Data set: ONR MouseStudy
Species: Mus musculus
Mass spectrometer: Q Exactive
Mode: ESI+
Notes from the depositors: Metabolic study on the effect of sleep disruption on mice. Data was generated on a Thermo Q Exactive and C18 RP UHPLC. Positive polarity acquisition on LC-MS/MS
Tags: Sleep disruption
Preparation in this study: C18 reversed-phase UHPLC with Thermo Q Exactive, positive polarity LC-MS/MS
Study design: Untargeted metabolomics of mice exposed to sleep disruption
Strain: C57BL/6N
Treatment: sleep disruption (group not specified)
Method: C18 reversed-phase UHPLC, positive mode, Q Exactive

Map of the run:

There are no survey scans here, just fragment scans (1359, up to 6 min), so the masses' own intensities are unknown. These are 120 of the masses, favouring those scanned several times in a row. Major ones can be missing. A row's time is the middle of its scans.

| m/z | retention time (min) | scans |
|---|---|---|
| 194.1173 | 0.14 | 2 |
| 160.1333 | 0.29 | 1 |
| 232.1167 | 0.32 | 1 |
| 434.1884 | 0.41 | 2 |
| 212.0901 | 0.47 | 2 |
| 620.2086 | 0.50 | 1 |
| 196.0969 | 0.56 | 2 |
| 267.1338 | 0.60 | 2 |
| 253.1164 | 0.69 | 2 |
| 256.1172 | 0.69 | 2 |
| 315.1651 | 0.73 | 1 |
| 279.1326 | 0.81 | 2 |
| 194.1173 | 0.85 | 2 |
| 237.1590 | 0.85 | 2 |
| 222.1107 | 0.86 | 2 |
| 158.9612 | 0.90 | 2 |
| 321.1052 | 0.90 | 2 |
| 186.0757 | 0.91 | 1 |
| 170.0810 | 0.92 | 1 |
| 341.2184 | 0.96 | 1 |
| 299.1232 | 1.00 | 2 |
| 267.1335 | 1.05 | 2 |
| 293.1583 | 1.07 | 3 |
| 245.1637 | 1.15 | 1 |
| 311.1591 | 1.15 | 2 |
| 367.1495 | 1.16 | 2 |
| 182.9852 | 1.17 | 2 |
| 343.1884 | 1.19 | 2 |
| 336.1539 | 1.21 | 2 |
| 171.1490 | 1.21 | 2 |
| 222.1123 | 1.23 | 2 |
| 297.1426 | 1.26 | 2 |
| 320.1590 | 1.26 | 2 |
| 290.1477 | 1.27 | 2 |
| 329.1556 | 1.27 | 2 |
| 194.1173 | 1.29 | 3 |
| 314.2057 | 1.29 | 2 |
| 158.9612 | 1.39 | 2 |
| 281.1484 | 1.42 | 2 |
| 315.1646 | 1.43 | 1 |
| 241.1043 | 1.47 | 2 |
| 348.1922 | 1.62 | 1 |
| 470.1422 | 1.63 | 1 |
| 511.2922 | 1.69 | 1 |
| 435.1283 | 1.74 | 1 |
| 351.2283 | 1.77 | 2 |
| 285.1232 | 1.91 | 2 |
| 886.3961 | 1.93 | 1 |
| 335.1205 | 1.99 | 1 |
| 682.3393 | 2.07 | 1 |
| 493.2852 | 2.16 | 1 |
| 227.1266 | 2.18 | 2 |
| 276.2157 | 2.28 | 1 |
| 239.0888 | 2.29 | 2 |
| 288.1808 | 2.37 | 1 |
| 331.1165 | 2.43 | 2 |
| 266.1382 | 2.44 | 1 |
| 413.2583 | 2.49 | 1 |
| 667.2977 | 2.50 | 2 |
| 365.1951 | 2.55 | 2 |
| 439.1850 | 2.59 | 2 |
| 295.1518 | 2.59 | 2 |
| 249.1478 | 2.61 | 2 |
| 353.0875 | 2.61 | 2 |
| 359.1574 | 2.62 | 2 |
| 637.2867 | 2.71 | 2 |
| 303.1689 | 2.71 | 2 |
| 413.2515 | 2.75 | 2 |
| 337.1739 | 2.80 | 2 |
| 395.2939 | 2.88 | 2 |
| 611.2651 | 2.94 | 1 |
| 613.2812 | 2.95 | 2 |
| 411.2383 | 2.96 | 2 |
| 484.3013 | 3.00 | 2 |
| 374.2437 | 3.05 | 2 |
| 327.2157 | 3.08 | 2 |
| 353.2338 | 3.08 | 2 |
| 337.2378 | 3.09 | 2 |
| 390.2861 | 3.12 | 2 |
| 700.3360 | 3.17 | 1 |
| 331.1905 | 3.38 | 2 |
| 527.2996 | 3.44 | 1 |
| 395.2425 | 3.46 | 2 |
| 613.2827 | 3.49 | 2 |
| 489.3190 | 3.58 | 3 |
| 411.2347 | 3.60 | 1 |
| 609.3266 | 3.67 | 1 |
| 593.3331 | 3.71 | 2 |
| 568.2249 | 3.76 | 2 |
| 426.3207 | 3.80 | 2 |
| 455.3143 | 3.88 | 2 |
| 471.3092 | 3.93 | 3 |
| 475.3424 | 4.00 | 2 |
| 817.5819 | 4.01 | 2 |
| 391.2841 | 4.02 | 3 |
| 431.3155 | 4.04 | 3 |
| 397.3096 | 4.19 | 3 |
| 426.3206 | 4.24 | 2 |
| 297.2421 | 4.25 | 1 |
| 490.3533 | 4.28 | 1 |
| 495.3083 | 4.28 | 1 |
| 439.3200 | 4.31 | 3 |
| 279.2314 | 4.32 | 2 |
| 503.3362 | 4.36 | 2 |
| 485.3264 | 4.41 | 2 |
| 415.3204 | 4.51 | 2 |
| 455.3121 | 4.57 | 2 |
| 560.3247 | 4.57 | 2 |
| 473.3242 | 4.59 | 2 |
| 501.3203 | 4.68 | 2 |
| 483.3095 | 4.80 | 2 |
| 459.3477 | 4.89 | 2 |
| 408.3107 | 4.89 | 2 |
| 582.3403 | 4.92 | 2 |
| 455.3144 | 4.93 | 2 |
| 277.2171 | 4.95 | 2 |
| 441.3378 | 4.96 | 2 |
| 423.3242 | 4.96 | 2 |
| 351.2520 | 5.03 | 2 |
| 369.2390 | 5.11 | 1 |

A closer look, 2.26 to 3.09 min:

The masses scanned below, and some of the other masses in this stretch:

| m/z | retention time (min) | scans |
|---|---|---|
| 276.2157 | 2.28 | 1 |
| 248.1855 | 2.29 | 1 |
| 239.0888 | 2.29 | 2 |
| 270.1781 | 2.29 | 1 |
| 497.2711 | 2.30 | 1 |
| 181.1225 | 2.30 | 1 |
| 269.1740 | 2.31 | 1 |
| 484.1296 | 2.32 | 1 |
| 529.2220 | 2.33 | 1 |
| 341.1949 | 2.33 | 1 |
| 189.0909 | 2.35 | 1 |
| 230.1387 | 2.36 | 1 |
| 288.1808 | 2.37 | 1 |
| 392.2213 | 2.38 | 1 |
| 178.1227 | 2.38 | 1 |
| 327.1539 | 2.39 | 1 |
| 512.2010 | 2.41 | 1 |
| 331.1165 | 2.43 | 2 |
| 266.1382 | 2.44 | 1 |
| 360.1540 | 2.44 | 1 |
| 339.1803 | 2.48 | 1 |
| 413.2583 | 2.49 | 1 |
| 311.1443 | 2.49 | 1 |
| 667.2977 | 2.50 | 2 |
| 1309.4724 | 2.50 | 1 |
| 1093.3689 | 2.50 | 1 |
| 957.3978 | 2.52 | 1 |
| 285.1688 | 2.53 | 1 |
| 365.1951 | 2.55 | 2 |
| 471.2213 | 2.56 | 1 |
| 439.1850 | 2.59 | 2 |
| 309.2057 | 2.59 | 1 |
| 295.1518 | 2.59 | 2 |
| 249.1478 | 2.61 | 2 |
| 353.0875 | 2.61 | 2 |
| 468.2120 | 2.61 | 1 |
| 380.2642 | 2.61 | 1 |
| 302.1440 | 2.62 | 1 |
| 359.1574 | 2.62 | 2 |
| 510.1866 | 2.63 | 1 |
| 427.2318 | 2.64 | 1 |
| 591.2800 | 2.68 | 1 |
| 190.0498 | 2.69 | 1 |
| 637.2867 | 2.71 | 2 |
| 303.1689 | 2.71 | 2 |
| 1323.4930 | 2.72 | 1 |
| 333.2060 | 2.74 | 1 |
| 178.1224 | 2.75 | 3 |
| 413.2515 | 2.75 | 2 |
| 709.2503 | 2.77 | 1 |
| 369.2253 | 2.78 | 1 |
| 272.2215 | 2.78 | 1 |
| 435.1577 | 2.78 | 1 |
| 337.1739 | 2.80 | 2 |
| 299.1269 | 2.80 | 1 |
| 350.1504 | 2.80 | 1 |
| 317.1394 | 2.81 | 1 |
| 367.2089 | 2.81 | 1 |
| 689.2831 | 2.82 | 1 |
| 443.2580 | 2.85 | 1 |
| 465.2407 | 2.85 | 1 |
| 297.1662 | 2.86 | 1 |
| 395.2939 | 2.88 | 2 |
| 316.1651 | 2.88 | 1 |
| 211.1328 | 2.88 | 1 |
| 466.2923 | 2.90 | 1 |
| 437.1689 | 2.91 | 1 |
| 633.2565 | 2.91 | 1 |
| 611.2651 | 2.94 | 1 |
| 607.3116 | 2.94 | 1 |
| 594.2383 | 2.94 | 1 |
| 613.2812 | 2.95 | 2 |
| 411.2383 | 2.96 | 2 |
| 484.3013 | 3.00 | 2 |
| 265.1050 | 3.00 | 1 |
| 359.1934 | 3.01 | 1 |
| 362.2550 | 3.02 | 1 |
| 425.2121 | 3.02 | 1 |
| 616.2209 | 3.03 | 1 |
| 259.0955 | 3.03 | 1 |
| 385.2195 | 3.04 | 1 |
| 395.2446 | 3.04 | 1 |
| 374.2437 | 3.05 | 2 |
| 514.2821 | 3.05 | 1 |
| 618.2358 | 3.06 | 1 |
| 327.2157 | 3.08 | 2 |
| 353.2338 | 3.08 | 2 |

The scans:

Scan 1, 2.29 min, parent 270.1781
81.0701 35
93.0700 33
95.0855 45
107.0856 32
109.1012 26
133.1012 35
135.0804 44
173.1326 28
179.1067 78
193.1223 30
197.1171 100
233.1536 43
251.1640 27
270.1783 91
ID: No confident formula. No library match.

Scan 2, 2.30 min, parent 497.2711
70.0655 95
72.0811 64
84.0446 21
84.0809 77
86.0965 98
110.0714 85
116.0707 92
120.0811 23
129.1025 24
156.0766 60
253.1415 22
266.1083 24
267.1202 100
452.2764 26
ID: Ion formula probably C22H37N6O7+. This spectrum alone may not be enough to confirm it. (p = 0.62).
Chance of each structure for C22H36N6O7 [M+H]+:
- 0.11 CCC(C)C(NC(=O)C1CCCN1C(=O)CN)C(=O)N1CCCC1C(=O)NC(CC(N)=O)C(=O)O
- 0.03 CC(C)CC(NC(=O)C1CCCN1C(=O)CN)C(=O)N1CCCC1C(=O)NC(CC(N)=O)C(=O)O (in silico)
- 0.86 not listed

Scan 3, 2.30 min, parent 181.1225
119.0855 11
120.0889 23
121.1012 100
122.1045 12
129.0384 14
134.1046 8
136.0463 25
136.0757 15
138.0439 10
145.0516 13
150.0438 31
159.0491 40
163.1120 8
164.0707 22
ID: Fragments: 163.1120 C11H15O+, 119.0855 C9H11+. The ion is C11H17O2+. Much of the strong signal is not assigned to this ion.

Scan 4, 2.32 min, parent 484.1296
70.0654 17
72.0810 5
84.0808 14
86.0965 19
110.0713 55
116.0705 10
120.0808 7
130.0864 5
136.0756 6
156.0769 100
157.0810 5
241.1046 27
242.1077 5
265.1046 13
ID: Fragments with one fitting formula: 120.0808 C8H10N+, 116.0705 C5H10NO2+, 86.0965 C5H12N+, 84.0808 C5H10N+, 70.0654 C4H8N+. No confident formula. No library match.

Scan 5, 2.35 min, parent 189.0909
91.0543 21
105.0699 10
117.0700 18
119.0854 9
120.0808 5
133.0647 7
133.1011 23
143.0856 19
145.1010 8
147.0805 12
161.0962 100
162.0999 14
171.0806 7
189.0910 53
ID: Peaks explained: 161.0962 C11H13O+, 143.0856 C11H11+, 117.0700 C9H9+, 91.0543 C7H7+. The ion is C12H13O2+. (p = 1.00)

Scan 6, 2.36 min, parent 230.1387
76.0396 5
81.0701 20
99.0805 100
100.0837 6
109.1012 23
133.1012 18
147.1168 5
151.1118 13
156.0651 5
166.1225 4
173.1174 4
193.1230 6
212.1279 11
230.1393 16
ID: Peaks explained: 151.1118 C10H15O+, 109.1012 C8H13+, 99.0805 C6H11O+, 81.0701 C6H9+. The ion is C11H20NO4+. (p = 0.97)

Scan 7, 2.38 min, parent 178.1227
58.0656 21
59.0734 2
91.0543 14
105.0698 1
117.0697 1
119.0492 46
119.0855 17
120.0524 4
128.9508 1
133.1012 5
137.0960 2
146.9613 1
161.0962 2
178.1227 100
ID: The ion is C11H16NO+. (p = 1.00).
Chance of each structure for C11H16NO [M]+:
- 0.08 (3-formylphenyl)methyl-trimethylazanium, C[N+](C)(C)Cc1cccc(C=O)c1
- 0.05 (2-formylphenyl)methyl-trimethylazanium, C[N+](C)(C)Cc1ccccc1C=O
- 0.87 not listed

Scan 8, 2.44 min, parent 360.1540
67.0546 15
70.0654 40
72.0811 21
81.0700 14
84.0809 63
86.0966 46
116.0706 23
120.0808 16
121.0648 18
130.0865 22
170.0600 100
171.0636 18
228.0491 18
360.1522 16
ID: Fragments with one fitting formula: 116.0706 C5H10NO2+, 86.0966 C5H12N+, 84.0809 C5H10N+, 72.0811 C4H10N+, 70.0654 C4H8N+. Tentative formulas, best first: C14H28NNaO6P+ 0.11. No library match.

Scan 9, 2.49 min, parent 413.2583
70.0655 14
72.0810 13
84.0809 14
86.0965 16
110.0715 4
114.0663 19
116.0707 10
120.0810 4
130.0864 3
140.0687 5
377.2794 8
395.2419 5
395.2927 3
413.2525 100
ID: Fragments with one fitting formula: 116.0707 C5H10NO2+, 86.0965 C5H12N+, 84.0809 C5H10N+, 72.0810 C4H10N+, 70.0655 C4H8N+. No confident formula. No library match.

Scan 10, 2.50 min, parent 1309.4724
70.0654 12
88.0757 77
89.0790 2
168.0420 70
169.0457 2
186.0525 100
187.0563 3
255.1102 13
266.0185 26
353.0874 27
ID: Fragments with one fitting formula: 88.0757 C4H10NO+, 70.0654 C4H8N+. No confident formula. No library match.

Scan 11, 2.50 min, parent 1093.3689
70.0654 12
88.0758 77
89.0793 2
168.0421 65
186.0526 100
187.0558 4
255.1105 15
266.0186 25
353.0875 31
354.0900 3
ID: Fragments with one fitting formula: 88.0758 C4H10NO+, 70.0654 C4H8N+. No confident formula. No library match.

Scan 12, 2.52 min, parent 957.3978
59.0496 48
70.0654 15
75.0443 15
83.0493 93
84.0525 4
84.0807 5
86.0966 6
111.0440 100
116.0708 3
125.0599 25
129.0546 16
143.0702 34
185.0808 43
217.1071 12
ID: Fragments with one fitting formula: 86.0966 C5H12N+, 84.0807 C5H10N+, 75.0443 C3H7O2+, 70.0654 C4H8N+, 59.0496 C3H7O+. No confident formula. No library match.

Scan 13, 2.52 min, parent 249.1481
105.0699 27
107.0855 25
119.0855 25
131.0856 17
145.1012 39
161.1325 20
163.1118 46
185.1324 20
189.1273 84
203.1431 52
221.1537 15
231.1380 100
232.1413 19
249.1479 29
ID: Assigned product ions: 231.1380 C15H19O2+, 203.1431 C14H19O+, 189.1273 C13H17O+. The ion is C15H21O3+. (p = 1.00)

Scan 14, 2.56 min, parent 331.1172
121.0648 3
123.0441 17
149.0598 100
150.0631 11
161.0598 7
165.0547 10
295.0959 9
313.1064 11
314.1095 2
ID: Fragment formulas: 149.0598 C9H9O2+, 123.0441 C7H7O2+. Ion C18H19O6+, likely [M+H]+ of C18H18O6; structure open. (p = 0.99). Likely class: Furanoid lignans.
Chance of each structure for C18H18O6 [M+H]+:
- 0.13 3,4-bis[(3,4-dihydroxyphenyl)methyl]oxolan-2-one, O=C1OCC(Cc2ccc(O)c(O)c2)C1Cc1ccc(O)c(O)c1
- 0.06 O=C1OCC(Cc2cc(O)cc(O)c2)C1Cc1cc(O)cc(O)c1 (in silico)
- 0.81 not listed

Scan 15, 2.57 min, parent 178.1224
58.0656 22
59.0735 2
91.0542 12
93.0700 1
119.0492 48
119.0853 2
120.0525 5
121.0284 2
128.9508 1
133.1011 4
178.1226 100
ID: Fragments: 119.0492 C8H7O+, 91.0542 C7H7+, 58.0656 C3H8N+. The ion is C11H16NO+. (p = 1.00). Likely class: Benzene and substituted derivatives.
Chance of each structure for C11H16NO [M]+:
- 0.34 (3-formylphenyl)methyl-trimethylazanium, C[N+](C)(C)Cc1cccc(C=O)c1
- 0.27 (2-formylphenyl)methyl-trimethylazanium, C[N+](C)(C)Cc1ccccc1C=O
- 0.16 trimethyl(phenacyl)azanium, C[N+](C)(C)CC(=O)c1ccccc1
- 0.04 (4-formylphenyl)methyl-trimethylazanium, C[N+](C)(C)Cc1ccc(C=O)cc1
- 0.19 not listed

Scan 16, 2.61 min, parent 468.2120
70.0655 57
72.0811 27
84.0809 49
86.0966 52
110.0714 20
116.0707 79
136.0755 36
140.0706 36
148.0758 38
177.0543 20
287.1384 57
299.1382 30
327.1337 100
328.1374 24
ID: Fragments with one fitting formula: 116.0707 C5H10NO2+, 86.0966 C5H12N+, 84.0809 C5H10N+, 72.0811 C4H10N+, 70.0655 C4H8N+. Tentative formulas, best first: C25H30N3O6+ 0.22. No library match.

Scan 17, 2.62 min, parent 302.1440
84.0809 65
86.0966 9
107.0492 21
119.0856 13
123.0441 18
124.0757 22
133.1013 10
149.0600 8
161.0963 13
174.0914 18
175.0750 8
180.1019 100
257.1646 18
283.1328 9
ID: Fragments with one fitting formula: 119.0856 C9H11+, 86.0966 C5H12N+, 84.0809 C5H10N+. No confident formula. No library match.

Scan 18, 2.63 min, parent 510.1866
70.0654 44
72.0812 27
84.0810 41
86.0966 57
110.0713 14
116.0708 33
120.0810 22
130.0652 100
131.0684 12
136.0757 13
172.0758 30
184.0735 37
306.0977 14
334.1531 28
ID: Neutral losses: C6H8O6 to 334.1531. Fragments with one fitting formula: 130.0652 C9H8N+, 116.0708 C5H10NO2+, 86.0966 C5H12N+, 84.0810 C5H10N+, 70.0654 C4H8N+. No confident formula. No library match.

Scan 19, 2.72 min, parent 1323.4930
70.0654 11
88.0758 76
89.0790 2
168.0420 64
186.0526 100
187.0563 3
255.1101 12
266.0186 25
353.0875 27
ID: Fragments with one fitting formula: 88.0758 C4H10NO+, 70.0654 C4H8N+. No confident formula. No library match.

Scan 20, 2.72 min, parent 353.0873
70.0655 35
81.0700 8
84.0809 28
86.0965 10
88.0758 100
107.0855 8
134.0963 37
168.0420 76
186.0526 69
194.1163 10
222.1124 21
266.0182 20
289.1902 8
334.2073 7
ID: Reads as metal adduct ion. (p = 0.54)

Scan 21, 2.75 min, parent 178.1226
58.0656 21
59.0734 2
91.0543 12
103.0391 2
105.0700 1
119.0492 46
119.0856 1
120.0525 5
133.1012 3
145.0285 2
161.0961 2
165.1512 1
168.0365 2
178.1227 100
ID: Peaks explained: 161.0961 C11H13O+, 119.0492 C8H7O+, 91.0543 C7H7+, 58.0656 C3H8N+. The ion is C11H16NO+. (p = 1.00).
Chance of each structure for C11H16NO [M]+:
- 0.34 (3-formylphenyl)methyl-trimethylazanium, C[N+](C)(C)Cc1cccc(C=O)c1
- 0.27 (2-formylphenyl)methyl-trimethylazanium, C[N+](C)(C)Cc1ccccc1C=O
- 0.16 trimethyl(phenacyl)azanium, C[N+](C)(C)CC(=O)c1ccccc1
- 0.04 (4-formylphenyl)methyl-trimethylazanium, C[N+](C)(C)Cc1ccc(C=O)cc1
- 0.19 not listed

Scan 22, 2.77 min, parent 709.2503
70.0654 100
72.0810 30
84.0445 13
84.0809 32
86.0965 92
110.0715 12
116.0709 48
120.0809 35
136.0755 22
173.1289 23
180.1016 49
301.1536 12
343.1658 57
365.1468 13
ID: Fragments with one fitting formula: 120.0809 C8H10N+, 116.0709 C5H10NO2+, 86.0965 C5H12N+, 84.0809 C5H10N+, 70.0654 C4H8N+. Tentative formulas, best first: C25H45N2O21+ 0.09. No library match.

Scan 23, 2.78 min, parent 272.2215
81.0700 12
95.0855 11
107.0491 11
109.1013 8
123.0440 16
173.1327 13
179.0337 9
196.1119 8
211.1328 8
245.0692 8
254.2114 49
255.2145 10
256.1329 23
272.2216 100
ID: Peaks explained: 254.2114 C15H28NO2+, 173.1327 C13H17+, 123.0440 C7H7O2+, 81.0700 C6H9+. Ion C15H30NO3+, likely [M+H]+ of C15H29NO3; structure open. (p = 0.94).
Chance of each structure for C15H29NO3 [M+H]+:
- 0.40 COC(=O)CCCCCCCC1CCC(O)C(C)N1
- 0.60 not listed

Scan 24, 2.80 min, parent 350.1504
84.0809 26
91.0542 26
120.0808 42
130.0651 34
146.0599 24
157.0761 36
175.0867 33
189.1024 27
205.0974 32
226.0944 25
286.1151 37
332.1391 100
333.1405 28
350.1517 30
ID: Ion C20H20N3O3+, likely [M+H]+ of C20H19N3O3; structure open. (p = 0.93).
Chance of each structure for C20H19N3O3 [M+H]+:
- 0.50 O=C1NC(Cc2ccccc2)C(=O)N2C1CC1(O)c3ccccc3NC21
- 0.06 O=C1NC(Cc2cn(O)c3ccccc23)C(=O)NC1Cc1ccccc1
- 0.44 not listed

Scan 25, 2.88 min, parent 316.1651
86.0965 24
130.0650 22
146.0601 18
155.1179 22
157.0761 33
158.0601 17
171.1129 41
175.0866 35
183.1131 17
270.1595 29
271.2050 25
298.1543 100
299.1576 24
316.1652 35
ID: Assigned product ions: 298.1543 C17H20N3O2+, 171.1129 C8H15N2O2+. [M+H]+ of C17H21N3O3; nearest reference CC(C)CC1NC(=O)C2CC3(O)c4ccccc4NC3N2C1=O, or a close isomer. Class: Organoheterocyclic compounds > Indoles and derivatives.

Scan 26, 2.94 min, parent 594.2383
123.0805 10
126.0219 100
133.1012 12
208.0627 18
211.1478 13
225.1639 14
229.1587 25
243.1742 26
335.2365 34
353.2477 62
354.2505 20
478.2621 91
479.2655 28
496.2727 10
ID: Fragment formulas: 478.2621 C22H40NO10+, 353.2477 C24H33O2+, 335.2365 C24H31O+, 126.0219 C2H8NO3S+. Ion C26H44NO10S2+, likely [M+H]+ of C26H43NO10S2; structure open. (p = 0.90). Likely class: Steroids and steroid derivatives.
Chance of each structure for C26H43NO10S2 [M+H]+:
- 0.08 CC(CCC(=O)NCCS(=O)(=O)O)C1CCC2C3C(OS(=O)(=O)O)CC4CC(=O)CCC4(C)C3CC(O)C12C (in silico)
- 0.07 CC(CCC(=O)NCCS(=O)(=O)O)C1CCC2C3C(O)C=C4CC(OS(=O)(=O)O)CCC4(C)C3CC(O)C12C
- 0.06 CC(CCC(=O)NCCS(=O)(=O)O)C1CCC2C3C(O)CC4CC(=O)CCC4(C)C3CC(OS(=O)(=O)O)C12C (in silico)
- 0.79 not listed

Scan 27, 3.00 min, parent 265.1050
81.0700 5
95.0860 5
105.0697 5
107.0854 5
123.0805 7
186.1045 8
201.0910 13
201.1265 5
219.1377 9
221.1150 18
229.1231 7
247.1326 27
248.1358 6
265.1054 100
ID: Neutral losses: CO2 to 221.1150. Fragments with one fitting formula: 107.0854 C8H11+, 105.0697 C8H9+, 95.0860 C7H11+, 81.0700 C6H9+. No confident formula. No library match.

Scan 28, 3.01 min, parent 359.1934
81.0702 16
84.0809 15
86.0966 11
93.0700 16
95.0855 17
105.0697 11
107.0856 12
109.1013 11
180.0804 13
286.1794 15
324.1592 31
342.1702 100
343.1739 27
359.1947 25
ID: Ion formula probably C20H27N2O4+. This scan alone may not settle the call. (p = 0.90).
Chance of each structure for C20H26N2O4 [M+H]+:
- 0.14 O=C(O)CCCCCCCC1NC(C(=O)O)Cc2c1[nH]c1ccccc21 (in silico)
- 0.86 not listed

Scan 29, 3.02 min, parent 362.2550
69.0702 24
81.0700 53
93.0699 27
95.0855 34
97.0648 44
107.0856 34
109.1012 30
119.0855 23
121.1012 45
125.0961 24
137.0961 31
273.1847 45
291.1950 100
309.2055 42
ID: Ion C18H36NO6+, likely [M+NH4]+ of C18H32O6; structure open. (p = 0.95).
Chance of each structure for C18H32O6 [M+NH4]+:
- 0.14 delta14-10-PhytoF, CCC(O)C=CC1OC(C(O)CCCCCCCC(=O)O)CC1O
- 0.07 delta14-9-PhytoF, CCC(O)C=CC(O)C1CC(O)C(CCCCCCCC(=O)O)O1
- 0.04 FA 18:2+4O, CCC(O)C1CC(O)C(C=CC(O)CCCCCCCC(=O)O)O1
- 0.03 9-hydroxy-10-oxooctadecanedioic acid, O=C(O)CCCCCCCC(=O)C(O)CCCCCCCC(=O)O
- 0.72 not listed

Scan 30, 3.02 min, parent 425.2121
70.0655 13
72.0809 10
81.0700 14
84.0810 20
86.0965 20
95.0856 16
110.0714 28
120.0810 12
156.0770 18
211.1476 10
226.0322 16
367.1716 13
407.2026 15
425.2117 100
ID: Neutral losses: H2O to 407.2026. Fragments with one fitting formula: 95.0856 C7H11+, 86.0965 C5H12N+, 84.0810 C5H10N+, 81.0700 C6H9+, 70.0655 C4H8N+. No confident formula. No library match.

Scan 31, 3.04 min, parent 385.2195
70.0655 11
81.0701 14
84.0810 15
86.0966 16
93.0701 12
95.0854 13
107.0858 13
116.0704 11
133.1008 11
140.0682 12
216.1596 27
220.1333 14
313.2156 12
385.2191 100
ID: Fragments with one fitting formula: 107.0858 C8H11+, 95.0854 C7H11+, 86.0966 C5H12N+, 84.0810 C5H10N+, 81.0701 C6H9+. No confident formula. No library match.

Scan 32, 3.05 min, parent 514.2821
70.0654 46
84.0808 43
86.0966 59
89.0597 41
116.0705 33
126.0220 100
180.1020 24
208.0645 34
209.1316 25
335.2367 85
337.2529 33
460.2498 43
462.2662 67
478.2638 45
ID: Fragment formulas: 335.2367 C24H31O+, 126.0220 C2H8NO3S+, 86.0966 C5H12N+, 70.0654 C4H8N+. The ion is C26H44NO7S+. (p = 0.98) Likely class: Steroids and steroid derivatives.

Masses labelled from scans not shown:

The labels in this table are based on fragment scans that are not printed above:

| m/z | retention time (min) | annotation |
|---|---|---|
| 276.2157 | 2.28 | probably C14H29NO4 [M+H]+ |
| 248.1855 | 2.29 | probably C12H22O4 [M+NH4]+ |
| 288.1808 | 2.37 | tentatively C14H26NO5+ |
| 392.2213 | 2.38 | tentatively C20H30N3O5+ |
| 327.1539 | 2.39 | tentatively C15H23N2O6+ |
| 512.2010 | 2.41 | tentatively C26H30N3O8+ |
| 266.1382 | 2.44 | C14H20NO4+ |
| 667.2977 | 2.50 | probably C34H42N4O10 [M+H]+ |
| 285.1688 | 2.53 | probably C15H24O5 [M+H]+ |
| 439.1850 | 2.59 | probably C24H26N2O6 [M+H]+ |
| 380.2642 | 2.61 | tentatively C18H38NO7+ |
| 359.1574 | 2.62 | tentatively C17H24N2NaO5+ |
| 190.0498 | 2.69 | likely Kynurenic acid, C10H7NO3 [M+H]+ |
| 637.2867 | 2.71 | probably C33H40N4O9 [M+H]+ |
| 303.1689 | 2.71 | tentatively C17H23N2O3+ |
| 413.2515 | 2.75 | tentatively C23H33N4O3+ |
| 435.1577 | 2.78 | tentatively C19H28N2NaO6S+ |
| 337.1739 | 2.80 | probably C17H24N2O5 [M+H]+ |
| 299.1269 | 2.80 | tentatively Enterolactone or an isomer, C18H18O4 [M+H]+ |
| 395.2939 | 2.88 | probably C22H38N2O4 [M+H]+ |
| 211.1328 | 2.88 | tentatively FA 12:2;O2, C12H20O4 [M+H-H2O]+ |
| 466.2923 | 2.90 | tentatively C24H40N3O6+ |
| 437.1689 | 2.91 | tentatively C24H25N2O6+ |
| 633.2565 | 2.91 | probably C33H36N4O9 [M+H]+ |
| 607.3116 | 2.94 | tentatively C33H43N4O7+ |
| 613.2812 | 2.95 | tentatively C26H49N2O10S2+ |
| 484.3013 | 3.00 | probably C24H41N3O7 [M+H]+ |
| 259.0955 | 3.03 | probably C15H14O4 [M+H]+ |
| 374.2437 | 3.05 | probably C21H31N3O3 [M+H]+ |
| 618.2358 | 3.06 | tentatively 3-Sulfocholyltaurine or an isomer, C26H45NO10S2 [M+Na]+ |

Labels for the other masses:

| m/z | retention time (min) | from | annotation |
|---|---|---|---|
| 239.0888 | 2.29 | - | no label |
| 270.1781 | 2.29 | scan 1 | no label |
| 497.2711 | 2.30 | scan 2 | tentatively C22H37N6O7+ |
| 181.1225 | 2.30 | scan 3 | probably C11H17O2+ (the spectrum may be mixed) |
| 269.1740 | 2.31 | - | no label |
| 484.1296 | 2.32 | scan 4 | no label |
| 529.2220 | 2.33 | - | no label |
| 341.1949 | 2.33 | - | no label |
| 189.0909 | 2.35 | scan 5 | C12H13O2+ |
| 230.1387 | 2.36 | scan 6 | C11H20NO4+ |
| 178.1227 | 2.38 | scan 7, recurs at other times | C11H16NO+ (perhaps background, or a peak's tail) |
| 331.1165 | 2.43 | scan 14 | probably C18H18O6 [M+H]+ |
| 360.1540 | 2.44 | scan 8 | no label |
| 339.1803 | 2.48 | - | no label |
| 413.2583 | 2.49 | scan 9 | no label |
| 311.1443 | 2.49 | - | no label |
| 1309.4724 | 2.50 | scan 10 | no label |
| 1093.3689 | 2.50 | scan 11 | no label |
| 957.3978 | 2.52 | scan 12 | no label |
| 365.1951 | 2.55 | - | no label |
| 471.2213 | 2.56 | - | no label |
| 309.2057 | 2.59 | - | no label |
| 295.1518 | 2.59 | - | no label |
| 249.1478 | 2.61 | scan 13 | C15H21O3+ |
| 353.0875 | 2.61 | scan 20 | probably a metal adduct ion |
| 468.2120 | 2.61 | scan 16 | no label |
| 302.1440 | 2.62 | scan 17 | no label |
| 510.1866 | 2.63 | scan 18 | no label |
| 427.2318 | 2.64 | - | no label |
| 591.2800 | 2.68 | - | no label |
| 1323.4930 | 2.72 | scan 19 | no label |
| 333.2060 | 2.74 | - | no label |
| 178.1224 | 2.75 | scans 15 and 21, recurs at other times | C11H16NO+ (perhaps background, or a peak's tail) |
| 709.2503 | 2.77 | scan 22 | no label |
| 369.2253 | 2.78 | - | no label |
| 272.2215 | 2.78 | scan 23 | probably C15H29NO3 [M+H]+ |
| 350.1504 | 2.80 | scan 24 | probably C20H19N3O3 [M+H]+ |
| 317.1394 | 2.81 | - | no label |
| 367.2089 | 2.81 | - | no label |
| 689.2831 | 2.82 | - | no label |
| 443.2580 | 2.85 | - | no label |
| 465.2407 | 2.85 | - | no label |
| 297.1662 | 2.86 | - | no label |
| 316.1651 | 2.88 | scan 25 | tentatively CC(C)CC1NC(=O)C2CC3(O)c4ccccc4NC3N2C1=O or an isomer, C17H21N3O3 [M+H]+ |
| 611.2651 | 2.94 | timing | probably [M+NH4]+ of the molecule that gives 594.2383 (C26H43NO10S2) |
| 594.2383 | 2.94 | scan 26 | probably C26H43NO10S2 [M+H]+ |
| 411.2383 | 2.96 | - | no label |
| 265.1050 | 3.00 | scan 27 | no label |
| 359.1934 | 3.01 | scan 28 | tentatively C20H27N2O4+ |
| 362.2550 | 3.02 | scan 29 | probably C18H32O6 [M+NH4]+ |
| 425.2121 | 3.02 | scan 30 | no label |
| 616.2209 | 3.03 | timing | probably [M+Na]+ of the molecule that gives 594.2383 (C26H43NO10S2) |
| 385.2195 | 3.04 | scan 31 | no label |
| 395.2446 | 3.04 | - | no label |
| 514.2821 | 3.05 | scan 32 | C26H44NO7S+ |
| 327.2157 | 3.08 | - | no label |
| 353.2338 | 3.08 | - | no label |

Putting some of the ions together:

- At 2.94 min, 3 masses probably come from one molecule, C26H43NO10S2: 594.2383 [M+H]+, 616.2209 [M+Na]+ and 611.2651 [M+NH4]+.